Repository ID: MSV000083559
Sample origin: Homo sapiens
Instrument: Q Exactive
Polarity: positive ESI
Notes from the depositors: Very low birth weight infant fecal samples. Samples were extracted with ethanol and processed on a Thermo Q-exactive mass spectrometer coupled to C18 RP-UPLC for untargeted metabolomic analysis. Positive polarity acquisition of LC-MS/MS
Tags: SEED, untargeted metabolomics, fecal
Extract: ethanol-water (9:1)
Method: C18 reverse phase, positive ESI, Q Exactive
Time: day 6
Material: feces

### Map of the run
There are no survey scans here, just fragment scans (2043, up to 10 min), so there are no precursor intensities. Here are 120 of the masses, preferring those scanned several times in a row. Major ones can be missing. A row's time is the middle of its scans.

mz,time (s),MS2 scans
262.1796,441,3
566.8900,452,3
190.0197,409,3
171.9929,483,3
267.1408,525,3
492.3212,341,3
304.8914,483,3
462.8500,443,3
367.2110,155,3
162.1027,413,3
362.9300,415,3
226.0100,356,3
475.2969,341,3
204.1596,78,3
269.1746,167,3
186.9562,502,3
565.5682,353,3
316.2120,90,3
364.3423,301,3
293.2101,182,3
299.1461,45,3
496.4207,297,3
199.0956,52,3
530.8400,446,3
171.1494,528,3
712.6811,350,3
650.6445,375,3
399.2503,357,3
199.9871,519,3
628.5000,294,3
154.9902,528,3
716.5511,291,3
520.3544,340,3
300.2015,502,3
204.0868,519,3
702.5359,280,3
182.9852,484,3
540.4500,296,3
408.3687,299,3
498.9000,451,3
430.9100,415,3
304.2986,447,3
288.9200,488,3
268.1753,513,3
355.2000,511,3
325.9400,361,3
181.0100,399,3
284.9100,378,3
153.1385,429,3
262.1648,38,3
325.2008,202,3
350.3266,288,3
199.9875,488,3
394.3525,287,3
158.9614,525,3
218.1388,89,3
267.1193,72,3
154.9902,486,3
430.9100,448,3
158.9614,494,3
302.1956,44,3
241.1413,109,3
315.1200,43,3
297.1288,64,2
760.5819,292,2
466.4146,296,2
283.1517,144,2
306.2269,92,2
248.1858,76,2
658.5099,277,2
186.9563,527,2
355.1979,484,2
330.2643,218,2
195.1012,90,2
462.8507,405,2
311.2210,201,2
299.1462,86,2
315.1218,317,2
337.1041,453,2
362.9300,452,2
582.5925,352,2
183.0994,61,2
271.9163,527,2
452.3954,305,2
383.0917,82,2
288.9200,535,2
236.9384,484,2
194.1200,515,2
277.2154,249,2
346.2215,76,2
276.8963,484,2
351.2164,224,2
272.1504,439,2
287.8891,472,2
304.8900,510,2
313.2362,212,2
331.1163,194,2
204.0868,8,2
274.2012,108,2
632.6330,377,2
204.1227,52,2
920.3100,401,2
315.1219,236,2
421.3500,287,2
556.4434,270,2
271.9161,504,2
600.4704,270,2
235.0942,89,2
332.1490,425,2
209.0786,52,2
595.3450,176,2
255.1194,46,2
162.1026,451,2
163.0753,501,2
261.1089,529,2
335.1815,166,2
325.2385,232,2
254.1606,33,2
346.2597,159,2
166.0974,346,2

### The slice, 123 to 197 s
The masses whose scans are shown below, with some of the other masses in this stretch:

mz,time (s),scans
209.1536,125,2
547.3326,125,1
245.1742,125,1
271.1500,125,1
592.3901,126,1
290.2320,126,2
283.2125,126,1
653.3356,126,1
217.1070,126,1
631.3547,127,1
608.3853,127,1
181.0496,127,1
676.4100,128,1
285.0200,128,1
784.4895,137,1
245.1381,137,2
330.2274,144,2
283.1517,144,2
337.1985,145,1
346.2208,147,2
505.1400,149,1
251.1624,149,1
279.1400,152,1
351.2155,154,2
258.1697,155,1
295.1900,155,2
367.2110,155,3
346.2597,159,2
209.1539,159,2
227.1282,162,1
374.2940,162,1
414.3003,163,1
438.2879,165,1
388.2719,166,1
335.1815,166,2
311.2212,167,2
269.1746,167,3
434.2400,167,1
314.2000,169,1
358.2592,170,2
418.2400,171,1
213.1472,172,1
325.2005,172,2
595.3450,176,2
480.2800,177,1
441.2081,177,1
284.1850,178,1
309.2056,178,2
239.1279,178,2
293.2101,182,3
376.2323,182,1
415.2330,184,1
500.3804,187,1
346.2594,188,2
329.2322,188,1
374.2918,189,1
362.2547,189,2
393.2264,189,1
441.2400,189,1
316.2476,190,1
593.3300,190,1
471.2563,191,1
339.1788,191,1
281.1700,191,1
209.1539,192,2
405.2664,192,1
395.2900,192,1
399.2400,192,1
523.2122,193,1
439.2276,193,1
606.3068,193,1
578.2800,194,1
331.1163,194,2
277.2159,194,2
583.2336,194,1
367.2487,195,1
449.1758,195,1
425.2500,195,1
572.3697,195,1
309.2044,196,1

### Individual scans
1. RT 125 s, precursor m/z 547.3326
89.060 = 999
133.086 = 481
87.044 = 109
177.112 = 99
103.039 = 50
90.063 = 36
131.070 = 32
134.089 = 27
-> [M+H]+ of C24H50O13, probably dodecaethylene glycol, OCCOCCOCCOCCOCCOCCOCCOCCOCCOCCOCCOCCO. Confidence 0.84. Likely class: Organooxygen compounds.
Structure candidates for C24H50O13 [M+H]+, most likely first: dodecaethylene glycol, OCCOCCOCCOCCOCCOCCOCCOCCOCCOCCOCCOCCO: 0.84 | something else: 0.16
Annotated peaks: 177.112 C8H17O4+ | 133.086 C6H13O3+ | 103.039 C4H7O3+ | 89.060 C4H9O2+ | 87.044 C4H7O2+

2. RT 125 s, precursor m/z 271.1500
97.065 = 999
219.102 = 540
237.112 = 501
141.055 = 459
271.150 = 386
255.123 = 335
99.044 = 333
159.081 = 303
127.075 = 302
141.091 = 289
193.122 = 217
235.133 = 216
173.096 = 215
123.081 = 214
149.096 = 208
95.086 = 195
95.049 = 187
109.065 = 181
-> Ion formula probably C12H24NaO5+. Possibly formed in the source. Confidence 0.53.
Annotated peaks: 271.150 precursor | 193.122 C12H17O2+ | 149.096 C10H13O+ | 141.091 C8H13O2+ | 141.055 C7H9O3+ | 127.075 C7H11O2+ | 123.081 C8H11O+ | 109.065 C7H9O+ | 99.044 C5H7O2+ | 97.065 C6H9O+ | 95.086 C7H11+ | 95.049 C6H7O+

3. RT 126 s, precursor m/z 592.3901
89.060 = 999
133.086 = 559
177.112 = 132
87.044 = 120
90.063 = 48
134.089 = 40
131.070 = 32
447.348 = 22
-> Ion C26H58NO13+, likely [M+NH4]+ of C26H54O13; structure open. Confidence 0.77. Likely class: Organooxygen compounds.
Structure candidates for C26H54O13 [M+NH4]+, most likely first: CCOCCOCCOCCOCCOCCOCCOCCOCCOCCOCCOCCOCCO: 0.43 | OCCOCCOCCOCCOCCOCCCCOCCOCCOCCOCCOCCOCCO: 0.05 | something else: 0.52
Annotated peaks: 177.112 C8H17O4+ | 133.086 C6H13O3+ | 89.060 C4H9O2+ | 87.044 C4H7O2+

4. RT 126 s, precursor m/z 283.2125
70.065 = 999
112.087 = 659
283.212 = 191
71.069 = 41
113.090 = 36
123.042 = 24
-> Low-mass fragments fit 70.065 C4H8N+. Often a marker: 70.065 (proline immonium); isomers are possible. Candidate ion formulas, none certain: C14H27N4O2+ 0.34. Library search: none.

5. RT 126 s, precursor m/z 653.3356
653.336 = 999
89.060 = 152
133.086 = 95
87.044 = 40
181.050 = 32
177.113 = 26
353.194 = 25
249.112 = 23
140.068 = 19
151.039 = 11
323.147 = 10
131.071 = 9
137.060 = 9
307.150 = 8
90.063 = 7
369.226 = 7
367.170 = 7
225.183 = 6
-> Ion C28H54NaO15+, likely [M+Na]+ of C28H54O15; structure open. This ion alone may not settle the call. Confidence 0.90.
Annotated peaks: 653.336 precursor | 369.226 C18H34NaO6+ | 249.112 C14H17O4+ | 181.050 C9H9O4+ | 177.113 C8H17O4+ | 151.039 C8H7O3+ | 137.060 C8H9O2+ | 133.086 C6H13O3+ | 131.071 C6H11O3+ | 89.060 C4H9O2+ | 87.044 C4H7O2+

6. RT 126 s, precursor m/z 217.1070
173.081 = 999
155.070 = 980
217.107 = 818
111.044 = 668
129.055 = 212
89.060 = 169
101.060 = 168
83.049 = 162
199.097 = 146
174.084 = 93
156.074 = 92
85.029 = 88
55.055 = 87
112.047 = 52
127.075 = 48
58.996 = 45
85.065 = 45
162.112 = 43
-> [M+H]+ of C10H16O5; best candidate, uncertain: Lactone G (AA-DEG), O=C1CCCCC(=O)OCCOCCO1. Confidence 0.62.
Structure candidates for C10H16O5 [M+H]+, most likely first: Lactone G (AA-DEG), O=C1CCCCC(=O)OCCOCCO1: 0.62 | something else: 0.38
Annotated peaks: 217.107 precursor | 199.097 C10H15O4+ | 173.081 C8H13O4+ | 155.070 C8H11O3+ | 129.055 C6H9O3+ | 127.075 C7H11O2+ | 111.044 C6H7O2+ | 101.060 C5H9O2+ | 89.060 C4H9O2+ | 85.065 C5H9O+ | 85.029 C4H5O2+ | 83.049 C5H7O+ | 55.055 C4H7+

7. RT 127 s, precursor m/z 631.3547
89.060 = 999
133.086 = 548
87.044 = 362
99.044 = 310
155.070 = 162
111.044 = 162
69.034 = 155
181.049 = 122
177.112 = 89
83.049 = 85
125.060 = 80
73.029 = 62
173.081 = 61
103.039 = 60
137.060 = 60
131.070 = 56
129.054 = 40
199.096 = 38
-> Appears at about the same time as scan 5, and the two masses fit one molecule, C28H54O15, as [M+Na]+ there and [M+H]+ here. That would make the ion C28H55O15+.
Structure candidates for C28H54O15 [M+H]+, most likely first: OCCOCCOCCOCCOCCOCCOC1COC2C(OCCOCCOCCOCCOCCO)COC12 (in silico): 0.17 | something else: 0.83
Annotated peaks: 181.049 C9H9O4+ | 177.112 C8H17O4+ | 173.081 C8H13O4+ | 155.070 C8H11O3+ | 137.060 C8H9O2+ | 133.086 C6H13O3+ | 131.070 C6H11O3+ | 125.060 C7H9O2+ | 111.044 C6H7O2+ | 103.039 C4H7O3+ | 99.044 C5H7O2+ | 89.060 C4H9O2+ | 87.044 C4H7O2+ | 83.049 C5H7O+ | 73.029 C3H5O2+ | 69.034 C4H5O+

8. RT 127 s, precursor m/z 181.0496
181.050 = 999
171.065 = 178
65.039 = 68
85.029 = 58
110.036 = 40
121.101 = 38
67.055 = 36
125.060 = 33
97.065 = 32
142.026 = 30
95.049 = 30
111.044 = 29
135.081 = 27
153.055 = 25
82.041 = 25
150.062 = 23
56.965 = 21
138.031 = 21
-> Ion formula C9H9O4+; adduct and structure open. Possibly formed in the source. Confidence 1.00.
Annotated peaks: 181.050 precursor | 153.055 C8H9O3+ | 142.026 C6H6O4+• | 138.031 C7H6O3+• | 125.060 C7H9O2+ | 111.044 C6H7O2+ | 110.036 C6H6O2+• | 97.065 C6H9O+ | 95.049 C6H7O+ | 85.029 C4H5O2+ | 67.055 C5H7+ | 65.039 C5H5+

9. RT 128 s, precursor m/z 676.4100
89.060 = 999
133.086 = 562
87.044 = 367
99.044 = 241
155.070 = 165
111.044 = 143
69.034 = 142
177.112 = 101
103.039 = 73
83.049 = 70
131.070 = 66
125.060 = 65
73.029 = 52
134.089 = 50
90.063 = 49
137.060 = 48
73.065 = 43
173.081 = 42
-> Ion formula probably C30H62NO15+. Confidence 0.59.
Structure candidates for C30H58O15 [M+NH4]+, most likely first: CCOCCOCCOCCOCCOCCOC1COC2C(OCCOCCOCCOCCOCCOCCO)COC12 (in silico): 0.12 | something else: 0.88
Annotated peaks: 177.112 C8H17O4+ | 173.081 C8H13O4+ | 155.070 C8H11O3+ | 137.060 C8H9O2+ | 133.086 C6H13O3+ | 131.070 C6H11O3+ | 125.060 C7H9O2+ | 111.044 C6H7O2+ | 103.039 C4H7O3+ | 99.044 C5H7O2+ | 89.060 C4H9O2+ | 87.044 C4H7O2+ | 83.049 C5H7O+ | 73.065 C4H9O+ | 73.029 C3H5O2+ | 69.034 C4H5O+

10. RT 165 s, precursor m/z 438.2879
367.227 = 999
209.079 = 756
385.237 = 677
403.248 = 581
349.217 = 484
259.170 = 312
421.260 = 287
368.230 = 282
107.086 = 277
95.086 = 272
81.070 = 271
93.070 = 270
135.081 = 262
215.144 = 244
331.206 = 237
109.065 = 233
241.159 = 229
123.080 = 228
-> Losses from the precursor: NH3 to 421.260. Low-mass fragments fit 107.086 C8H11+, 95.086 C7H11+, 93.070 C7H9+, 81.070 C6H9+. Formula: undetermined. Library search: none.

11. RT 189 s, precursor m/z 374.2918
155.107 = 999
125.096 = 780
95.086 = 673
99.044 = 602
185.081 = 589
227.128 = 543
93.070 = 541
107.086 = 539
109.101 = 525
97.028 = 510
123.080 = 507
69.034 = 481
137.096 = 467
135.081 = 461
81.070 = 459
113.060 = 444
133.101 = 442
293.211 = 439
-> Ion formula probably C20H40NO5+. Confidence 0.56.
Annotated peaks: 293.211 C18H29O3+ | 185.081 C9H13O4+ | 155.107 C9H15O2+ | 137.096 C9H13O+ | 135.081 C9H11O+ | 133.101 C10H13+ | 125.096 C8H13O+ | 123.080 C8H11O+ | 113.060 C6H9O2+ | 109.101 C8H13+ | 107.086 C8H11+ | 99.044 C5H7O2+ | 97.028 C5H5O2+ | 95.086 C7H11+ | 93.070 C7H9+ | 81.070 C6H9+ | 69.034 C4H5O+

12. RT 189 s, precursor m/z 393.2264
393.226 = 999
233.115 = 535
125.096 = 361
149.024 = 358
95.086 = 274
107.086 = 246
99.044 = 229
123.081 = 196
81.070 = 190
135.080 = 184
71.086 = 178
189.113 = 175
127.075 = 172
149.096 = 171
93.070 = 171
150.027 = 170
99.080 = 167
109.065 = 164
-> Ion formula probably C22H33O6+. This ion alone may not settle the call. Confidence 0.73.
Annotated peaks: 393.226 precursor | 189.113 C9H17O4+ | 149.096 C10H13O+ | 149.024 C8H5O3+ | 135.080 C9H11O+ | 127.075 C7H11O2+ | 125.096 C8H13O+ | 123.081 C8H11O+ | 109.065 C7H9O+ | 107.086 C8H11+ | 99.080 C6H11O+ | 99.044 C5H7O2+ | 95.086 C7H11+ | 93.070 C7H9+ | 81.070 C6H9+ | 71.086 C5H11+

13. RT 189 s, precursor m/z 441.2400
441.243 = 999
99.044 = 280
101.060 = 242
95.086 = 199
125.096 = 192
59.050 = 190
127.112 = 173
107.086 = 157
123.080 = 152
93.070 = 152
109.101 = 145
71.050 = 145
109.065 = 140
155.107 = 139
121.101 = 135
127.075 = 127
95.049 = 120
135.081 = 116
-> Ion formula probably C25H38KO4+. A better scan would help confirm this. Confidence 0.76.
Annotated peaks: 441.243 precursor | 155.107 C9H15O2+ | 135.081 C9H11O+ | 127.112 C8H15O+ | 127.075 C7H11O2+ | 125.096 C8H13O+ | 123.080 C8H11O+ | 121.101 C9H13+ | 109.101 C8H13+ | 109.065 C7H9O+ | 107.086 C8H11+ | 101.060 C5H9O2+ | 99.044 C5H7O2+ | 95.086 C7H11+ | 95.049 C6H7O+ | 93.070 C7H9+ | 71.050 C4H7O+ | 59.050 C3H7O+

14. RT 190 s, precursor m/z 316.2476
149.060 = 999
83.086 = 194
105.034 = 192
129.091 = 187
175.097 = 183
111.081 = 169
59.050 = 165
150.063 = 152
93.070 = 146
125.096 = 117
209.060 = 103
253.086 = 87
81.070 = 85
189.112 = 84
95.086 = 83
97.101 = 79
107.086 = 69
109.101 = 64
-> Ion formula C17H34NO4+; adduct and structure open. A better scan would help confirm this. Confidence 0.96.
Annotated peaks: 189.112 C9H17O4+ | 175.097 C8H15O4+ | 149.060 C9H9O2+ | 129.091 C7H13O2+ | 125.096 C8H13O+ | 111.081 C7H11O+ | 109.101 C8H13+ | 107.086 C8H11+ | 105.034 C7H5O+ | 97.101 C7H13+ | 95.086 C7H11+ | 93.070 C7H9+ | 83.086 C6H11+ | 81.070 C6H9+ | 59.050 C3H7O+

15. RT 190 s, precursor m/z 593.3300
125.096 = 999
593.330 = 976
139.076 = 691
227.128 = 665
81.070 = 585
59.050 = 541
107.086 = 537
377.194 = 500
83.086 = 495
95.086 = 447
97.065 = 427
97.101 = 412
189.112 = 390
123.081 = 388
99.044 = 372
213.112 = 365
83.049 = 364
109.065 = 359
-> Ion C30H50NaO10+, likely [M+Na]+ of C30H50O10; structure open. This ion alone may not settle the call. Confidence 0.78.
Annotated peaks: 593.330 precursor | 227.128 C12H19O4+ | 213.112 C11H17O4+ | 189.112 C9H17O4+ | 139.076 C8H11O2+ | 125.096 C8H13O+ | 123.081 C8H11O+ | 109.065 C7H9O+ | 107.086 C8H11+ | 99.044 C5H7O2+ | 97.101 C7H13+ | 97.065 C6H9O+ | 95.086 C7H11+ | 83.086 C6H11+ | 83.049 C5H7O+ | 81.070 C6H9+ | 59.050 C3H7O+

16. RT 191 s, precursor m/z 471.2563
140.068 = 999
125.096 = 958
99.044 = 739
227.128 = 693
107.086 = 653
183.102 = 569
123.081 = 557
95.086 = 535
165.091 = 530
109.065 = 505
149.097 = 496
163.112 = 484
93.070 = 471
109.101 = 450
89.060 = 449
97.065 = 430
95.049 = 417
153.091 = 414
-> Ion formula probably C24H39O9+. A better scan would help confirm this. Confidence 0.72.
Annotated peaks: 227.128 C12H19O4+ | 183.102 C10H15O3+ | 165.091 C10H13O2+ | 163.112 C11H15O+ | 153.091 C9H13O2+ | 149.097 C10H13O+ | 125.096 C8H13O+ | 123.081 C8H11O+ | 109.101 C8H13+ | 109.065 C7H9O+ | 107.086 C8H11+ | 99.044 C5H7O2+ | 97.065 C6H9O+ | 95.086 C7H11+ | 95.049 C6H7O+ | 93.070 C7H9+ | 89.060 C4H9O2+

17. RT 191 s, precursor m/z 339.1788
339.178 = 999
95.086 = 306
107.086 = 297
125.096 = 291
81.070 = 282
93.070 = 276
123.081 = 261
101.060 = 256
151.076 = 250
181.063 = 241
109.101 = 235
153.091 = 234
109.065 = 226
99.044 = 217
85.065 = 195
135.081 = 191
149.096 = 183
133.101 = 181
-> Ion C16H28NaO6+, likely [M+Na]+ of C16H28O6; structure open. This ion alone may not settle the call. Confidence 0.86.
Annotated peaks: 339.178 precursor | 153.091 C9H13O2+ | 151.076 C9H11O2+ | 149.096 C10H13O+ | 135.081 C9H11O+ | 133.101 C10H13+ | 125.096 C8H13O+ | 123.081 C8H11O+ | 109.101 C8H13+ | 109.065 C7H9O+ | 107.086 C8H11+ | 101.060 C5H9O2+ | 99.044 C5H7O2+ | 95.086 C7H11+ | 93.070 C7H9+ | 85.065 C5H9O+ | 81.070 C6H9+

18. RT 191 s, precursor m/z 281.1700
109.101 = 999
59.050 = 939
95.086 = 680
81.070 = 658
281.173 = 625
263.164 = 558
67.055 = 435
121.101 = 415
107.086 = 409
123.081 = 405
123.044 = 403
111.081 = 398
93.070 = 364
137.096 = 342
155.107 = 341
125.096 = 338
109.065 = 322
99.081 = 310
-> Ion formula probably C14H26NaO4+. A better scan would help confirm this. Confidence 0.87.
Structure candidates for C14H26O4 [M+Na]+, most likely first: Tetradecanedioic acid, O=C(O)CCCCCCCCCCCCC(=O)O: 0.14 | something else: 0.86
Annotated peaks: 281.173 precursor | 155.107 C9H15O2+ | 137.096 C9H13O+ | 125.096 C8H13O+ | 123.081 C8H11O+ | 123.044 C7H7O2+ | 121.101 C9H13+ | 111.081 C7H11O+ | 109.101 C8H13+ | 109.065 C7H9O+ | 107.086 C8H11+ | 99.081 C6H11O+ | 95.086 C7H11+ | 93.070 C7H9+ | 81.070 C6H9+ | 67.055 C5H7+ | 59.050 C3H7O+

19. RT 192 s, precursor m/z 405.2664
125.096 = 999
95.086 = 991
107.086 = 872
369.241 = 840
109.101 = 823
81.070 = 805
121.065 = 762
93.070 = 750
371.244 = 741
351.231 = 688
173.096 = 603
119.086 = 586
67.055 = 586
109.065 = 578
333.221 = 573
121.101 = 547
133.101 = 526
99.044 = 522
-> Ion formula probably C21H41O5S+. This spectrum alone may not be enough to confirm it. Confidence 0.60.
Annotated peaks: 173.096 C12H13O+ | 133.101 C10H13+ | 125.096 C8H13O+ | 121.101 C9H13+ | 121.065 C8H9O+ | 119.086 C9H11+ | 109.101 C8H13+ | 109.065 C7H9O+ | 107.086 C8H11+ | 99.044 C5H7O2+ | 95.086 C7H11+ | 93.070 C7H9+ | 81.070 C6H9+ | 67.055 C5H7+

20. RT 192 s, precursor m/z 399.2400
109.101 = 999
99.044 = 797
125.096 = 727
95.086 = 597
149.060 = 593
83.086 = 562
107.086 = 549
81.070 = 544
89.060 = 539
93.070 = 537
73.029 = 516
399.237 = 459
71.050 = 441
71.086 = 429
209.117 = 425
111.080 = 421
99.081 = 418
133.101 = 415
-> Ion formula probably C21H35O7+. Confidence 0.74.
Annotated peaks: 399.237 precursor | 209.117 C12H17O3+ | 149.060 C9H9O2+ | 133.101 C10H13+ | 125.096 C8H13O+ | 111.080 C7H11O+ | 109.101 C8H13+ | 107.086 C8H11+ | 99.081 C6H11O+ | 99.044 C5H7O2+ | 95.086 C7H11+ | 93.070 C7H9+ | 89.060 C4H9O2+ | 83.086 C6H11+ | 81.070 C6H9+ | 73.029 C3H5O2+ | 71.086 C5H11+ | 71.050 C4H7O+

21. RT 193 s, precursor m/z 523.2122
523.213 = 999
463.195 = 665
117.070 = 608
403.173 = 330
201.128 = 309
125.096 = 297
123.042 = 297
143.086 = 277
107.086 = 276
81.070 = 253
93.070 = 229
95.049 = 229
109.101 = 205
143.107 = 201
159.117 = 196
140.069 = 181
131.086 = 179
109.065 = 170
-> Ion C24H36NaO11+, likely [M+Na]+ of C24H36O11; structure open. This ion alone may not settle the call. Confidence 0.82.
Annotated peaks: 523.213 precursor | 463.195 C22H32NaO9+ | 201.128 C14H17O+ | 159.117 C12H15+ | 143.107 C8H15O2+ | 143.086 C11H11+ | 131.086 C10H11+ | 125.096 C8H13O+ | 123.042 C5H8NaO2+ | 117.070 C9H9+ | 109.101 C8H13+ | 109.065 C7H9O+ | 107.086 C8H11+ | 95.049 C6H7O+ | 93.070 C7H9+ | 81.070 C6H9+

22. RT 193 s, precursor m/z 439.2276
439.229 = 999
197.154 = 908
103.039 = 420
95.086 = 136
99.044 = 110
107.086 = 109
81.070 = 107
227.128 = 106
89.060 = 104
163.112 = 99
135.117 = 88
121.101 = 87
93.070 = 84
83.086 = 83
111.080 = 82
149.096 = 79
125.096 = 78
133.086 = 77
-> Ion C21H36NaO8+, likely [M+Na]+ of C21H36O8; structure open. A better scan would help confirm this. Confidence 0.85.
Annotated peaks: 439.229 precursor | 227.128 C12H19O4+ | 197.154 C12H21O2+ | 163.112 C11H15O+ | 149.096 C10H13O+ | 135.117 C10H15+ | 133.086 C6H13O3+ | 125.096 C8H13O+ | 121.101 C9H13+ | 111.080 C7H11O+ | 107.086 C8H11+ | 103.039 C4H7O3+ | 99.044 C5H7O2+ | 95.086 C7H11+ | 93.070 C7H9+ | 89.060 C4H9O2+ | 83.086 C6H11+ | 81.070 C6H9+

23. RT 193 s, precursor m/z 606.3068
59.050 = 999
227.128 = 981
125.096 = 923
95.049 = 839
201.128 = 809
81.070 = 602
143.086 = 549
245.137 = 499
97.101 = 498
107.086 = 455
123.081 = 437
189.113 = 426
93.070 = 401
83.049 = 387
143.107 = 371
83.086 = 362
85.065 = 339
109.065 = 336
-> Low-mass fragments fit 143.086 C11H11+, 107.086 C8H11+, 97.101 C7H13+, 93.070 C7H9+, 83.086 C6H11+, 81.070 C6H9+, 59.050 C3H7O+. Candidate ion formulas, none certain: C35H44NO8+ 0.13. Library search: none.

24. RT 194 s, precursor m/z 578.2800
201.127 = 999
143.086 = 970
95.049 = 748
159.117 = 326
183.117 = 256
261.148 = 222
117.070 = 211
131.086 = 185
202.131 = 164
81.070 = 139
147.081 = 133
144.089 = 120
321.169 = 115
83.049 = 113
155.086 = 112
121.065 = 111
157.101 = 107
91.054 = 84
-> Ion C26H44NO13+, likely [M+NH4]+ of C26H40O13; structure open. Confidence 0.88.
Annotated peaks: 321.169 C18H25O5+ | 261.148 C16H21O3+ | 201.127 C14H17O+ | 183.117 C14H15+ | 159.117 C12H15+ | 157.101 C12H13+ | 155.086 C12H11+ | 147.081 C10H11O+ | 143.086 C11H11+ | 131.086 C10H11+ | 121.065 C8H9O+ | 117.070 C9H9+ | 95.049 C6H7O+ | 91.054 C7H7+ | 83.049 C5H7O+ | 81.070 C6H9+

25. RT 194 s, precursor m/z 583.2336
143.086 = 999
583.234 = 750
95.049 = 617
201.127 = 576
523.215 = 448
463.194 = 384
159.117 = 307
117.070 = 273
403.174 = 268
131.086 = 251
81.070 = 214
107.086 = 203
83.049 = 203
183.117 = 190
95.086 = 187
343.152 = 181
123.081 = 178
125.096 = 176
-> Comes out with scan 24, and the two masses fit one molecule, C26H40O13, as [M+NH4]+ there and [M+Na]+ here. That would make the ion C26H40NaO13+.
Annotated peaks: 583.234 precursor | 523.215 C24H36NaO11+ | 403.174 C20H28NaO7+ | 343.152 C18H24NaO5+ | 201.127 C14H17O+ | 183.117 C14H15+ | 159.117 C12H15+ | 143.086 C11H11+ | 131.086 C10H11+ | 125.096 C8H13O+ | 123.081 C8H11O+ | 117.070 C9H9+ | 107.086 C8H11+ | 95.086 C7H11+ | 95.049 C6H7O+ | 83.049 C5H7O+ | 81.070 C6H9+

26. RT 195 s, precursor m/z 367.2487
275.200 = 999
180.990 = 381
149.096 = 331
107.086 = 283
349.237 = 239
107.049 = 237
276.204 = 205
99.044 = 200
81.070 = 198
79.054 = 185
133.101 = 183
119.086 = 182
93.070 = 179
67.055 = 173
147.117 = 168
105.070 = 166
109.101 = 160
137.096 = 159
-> A weak lead: MG 18:4;O, C21H34O5, [M+H]+. Confidence 0.68.
Annotated peaks: 349.237 C21H33O4+ | 275.200 C18H27O2+ | 149.096 C10H13O+ | 147.117 C11H15+ | 137.096 C9H13O+ | 133.101 C10H13+ | 119.086 C9H11+ | 109.101 C8H13+ | 107.086 C8H11+ | 107.049 C7H7O+ | 105.070 C8H9+ | 99.044 C5H7O2+ | 93.070 C7H9+ | 81.070 C6H9+ | 79.054 C6H7+ | 67.055 C5H7+

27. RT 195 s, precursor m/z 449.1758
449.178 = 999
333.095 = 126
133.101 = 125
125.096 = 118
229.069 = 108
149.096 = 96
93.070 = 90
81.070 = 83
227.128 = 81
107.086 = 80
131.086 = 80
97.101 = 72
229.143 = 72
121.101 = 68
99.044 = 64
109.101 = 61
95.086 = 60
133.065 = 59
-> Ion formula probably C21H30NaO9+. This ion alone may not settle the call. Confidence 0.67.
Annotated peaks: 449.178 precursor | 333.095 C15H18NaO7+ | 229.143 C12H21O4+ | 229.069 C8H14NaO6+ | 227.128 C12H19O4+ | 149.096 C10H13O+ | 133.101 C10H13+ | 133.065 C9H9O+ | 131.086 C10H11+ | 125.096 C8H13O+ | 121.101 C9H13+ | 109.101 C8H13+ | 107.086 C8H11+ | 99.044 C5H7O2+ | 97.101 C7H13+ | 95.086 C7H11+ | 93.070 C7H9+ | 81.070 C6H9+

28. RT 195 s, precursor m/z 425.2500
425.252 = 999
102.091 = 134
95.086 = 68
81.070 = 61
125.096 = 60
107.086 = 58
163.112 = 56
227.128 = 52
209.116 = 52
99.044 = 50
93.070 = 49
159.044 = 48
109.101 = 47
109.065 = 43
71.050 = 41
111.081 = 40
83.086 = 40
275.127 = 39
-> Ion formula probably C23H37O7+. A better scan would help confirm this. Confidence 0.63.
Annotated peaks: 425.252 precursor | 227.128 C12H19O4+ | 209.116 C12H17O3+ | 163.112 C11H15O+ | 159.044 C10H7O2+ | 125.096 C8H13O+ | 111.081 C7H11O+ | 109.101 C8H13+ | 109.065 C7H9O+ | 107.086 C8H11+ | 99.044 C5H7O2+ | 95.086 C7H11+ | 93.070 C7H9+ | 83.086 C6H11+ | 81.070 C6H9+ | 71.050 C4H7O+

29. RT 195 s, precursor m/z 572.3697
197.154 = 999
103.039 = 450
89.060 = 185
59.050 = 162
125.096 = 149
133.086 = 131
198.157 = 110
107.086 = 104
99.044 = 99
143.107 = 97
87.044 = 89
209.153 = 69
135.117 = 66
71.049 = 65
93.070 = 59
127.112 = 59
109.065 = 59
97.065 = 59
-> Low-mass fragments fit 135.117 C10H15+, 107.086 C8H11+, 103.039 C4H7O3+, 93.070 C7H9+, 89.060 C4H9O2+, 87.044 C4H7O2+, 59.050 C3H7O+. Often a marker: 89.060 (polyethylene glycol unit); isomers are possible. Candidate ion formulas, none certain: C30H55NO7P+ 0.46. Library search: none.

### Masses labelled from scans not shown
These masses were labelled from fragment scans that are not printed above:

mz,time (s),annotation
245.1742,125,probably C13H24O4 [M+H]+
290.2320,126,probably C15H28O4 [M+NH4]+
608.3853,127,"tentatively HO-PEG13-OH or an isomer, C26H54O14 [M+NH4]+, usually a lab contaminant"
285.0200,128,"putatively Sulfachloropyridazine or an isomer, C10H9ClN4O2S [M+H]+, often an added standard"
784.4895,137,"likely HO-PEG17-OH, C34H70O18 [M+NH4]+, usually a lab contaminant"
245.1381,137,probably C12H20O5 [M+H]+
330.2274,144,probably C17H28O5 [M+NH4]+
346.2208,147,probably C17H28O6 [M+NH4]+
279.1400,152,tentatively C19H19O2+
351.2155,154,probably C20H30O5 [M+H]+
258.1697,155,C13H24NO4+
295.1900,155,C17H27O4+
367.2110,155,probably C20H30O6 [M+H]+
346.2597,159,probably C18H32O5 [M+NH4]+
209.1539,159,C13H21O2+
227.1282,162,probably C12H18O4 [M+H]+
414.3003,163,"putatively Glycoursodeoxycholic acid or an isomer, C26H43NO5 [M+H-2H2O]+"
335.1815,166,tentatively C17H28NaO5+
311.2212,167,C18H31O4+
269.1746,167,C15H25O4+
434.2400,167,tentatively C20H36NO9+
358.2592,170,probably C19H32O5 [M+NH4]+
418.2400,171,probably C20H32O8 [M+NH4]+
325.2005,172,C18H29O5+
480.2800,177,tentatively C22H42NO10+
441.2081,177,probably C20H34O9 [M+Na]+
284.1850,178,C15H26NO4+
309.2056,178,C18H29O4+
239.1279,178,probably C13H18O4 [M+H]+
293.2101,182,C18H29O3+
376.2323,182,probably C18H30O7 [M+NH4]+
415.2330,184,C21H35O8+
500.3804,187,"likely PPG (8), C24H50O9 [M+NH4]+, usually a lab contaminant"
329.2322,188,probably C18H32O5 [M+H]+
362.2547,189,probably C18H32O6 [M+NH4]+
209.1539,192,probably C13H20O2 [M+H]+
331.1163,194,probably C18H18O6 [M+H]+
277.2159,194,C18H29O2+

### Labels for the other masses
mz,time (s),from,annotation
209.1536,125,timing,probably [M+H-2H2O]+ of the molecule that gives 245.1742 (C13H24O4)
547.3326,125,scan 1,"likely dodecaethylene glycol, C24H50O13 [M+H]+, usually a lab contaminant"
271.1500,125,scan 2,tentatively C12H24NaO5+
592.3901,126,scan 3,"probably C26H54O13 [M+NH4]+, in a PEG-type series, so probably a contaminant"
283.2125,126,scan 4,no label
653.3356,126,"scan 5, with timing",probably [M+Na]+ of the molecule that gives 631.3547 (C28H54O15)
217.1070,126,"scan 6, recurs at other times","tentatively Lactone G (AA-DEG), C10H16O5 [M+H]+, usually a lab contaminant (perhaps background, or a peak's tail)"
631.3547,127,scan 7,probably C28H54O15 [M+H]+
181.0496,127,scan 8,C9H9O4+
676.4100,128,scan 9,tentatively C30H62NO15+
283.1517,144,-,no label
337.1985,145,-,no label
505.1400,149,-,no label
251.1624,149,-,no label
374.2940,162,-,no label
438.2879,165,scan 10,no label
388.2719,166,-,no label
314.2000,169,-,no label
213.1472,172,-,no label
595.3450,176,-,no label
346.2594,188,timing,probably [M+NH4]+ of the molecule that gives 329.2322 (C18H32O5)
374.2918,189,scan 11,tentatively C20H40NO5+
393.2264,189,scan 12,tentatively C22H33O6+
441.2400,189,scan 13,tentatively C25H38KO4+
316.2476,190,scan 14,probably C17H34NO4+
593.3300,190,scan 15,probably C30H50O10 [M+Na]+
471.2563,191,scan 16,tentatively C24H39O9+
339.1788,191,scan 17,probably C16H28O6 [M+Na]+
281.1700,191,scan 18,tentatively C14H26NaO4+
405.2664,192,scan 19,tentatively C21H41O5S+
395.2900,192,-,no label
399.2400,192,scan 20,tentatively C21H35O7+
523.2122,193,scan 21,probably C24H36O11 [M+Na]+
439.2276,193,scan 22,probably C21H36O8 [M+Na]+
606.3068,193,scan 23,no label
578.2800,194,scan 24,probably C26H40O13 [M+NH4]+
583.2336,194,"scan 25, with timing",probably [M+Na]+ of the molecule that gives 578.2800 (C26H40O13)
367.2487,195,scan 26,"tentatively MG 18:4;O, C21H34O5 [M+H]+"
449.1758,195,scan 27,tentatively C21H30NaO9+
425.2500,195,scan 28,tentatively C23H37O7+
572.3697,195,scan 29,no label
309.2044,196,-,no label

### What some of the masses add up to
- At 125 s, 2 masses probably come from one molecule, C13H24O4: 245.1742 [M+H]+ and 209.1536 [M+H-2H2O]+.
- At 127 s, 2 masses probably come from one molecule, C28H54O15: 631.3547 [M+H]+ and 653.3356 [M+Na]+.
- At 188 s, 2 masses probably come from one molecule, C18H32O5: 329.2322 [M+H]+ and 346.2594 [M+NH4]+.
- At 194 s, 2 masses probably come from one molecule, C26H40O13: 578.2800 [M+NH4]+ and 583.2336 [M+Na]+.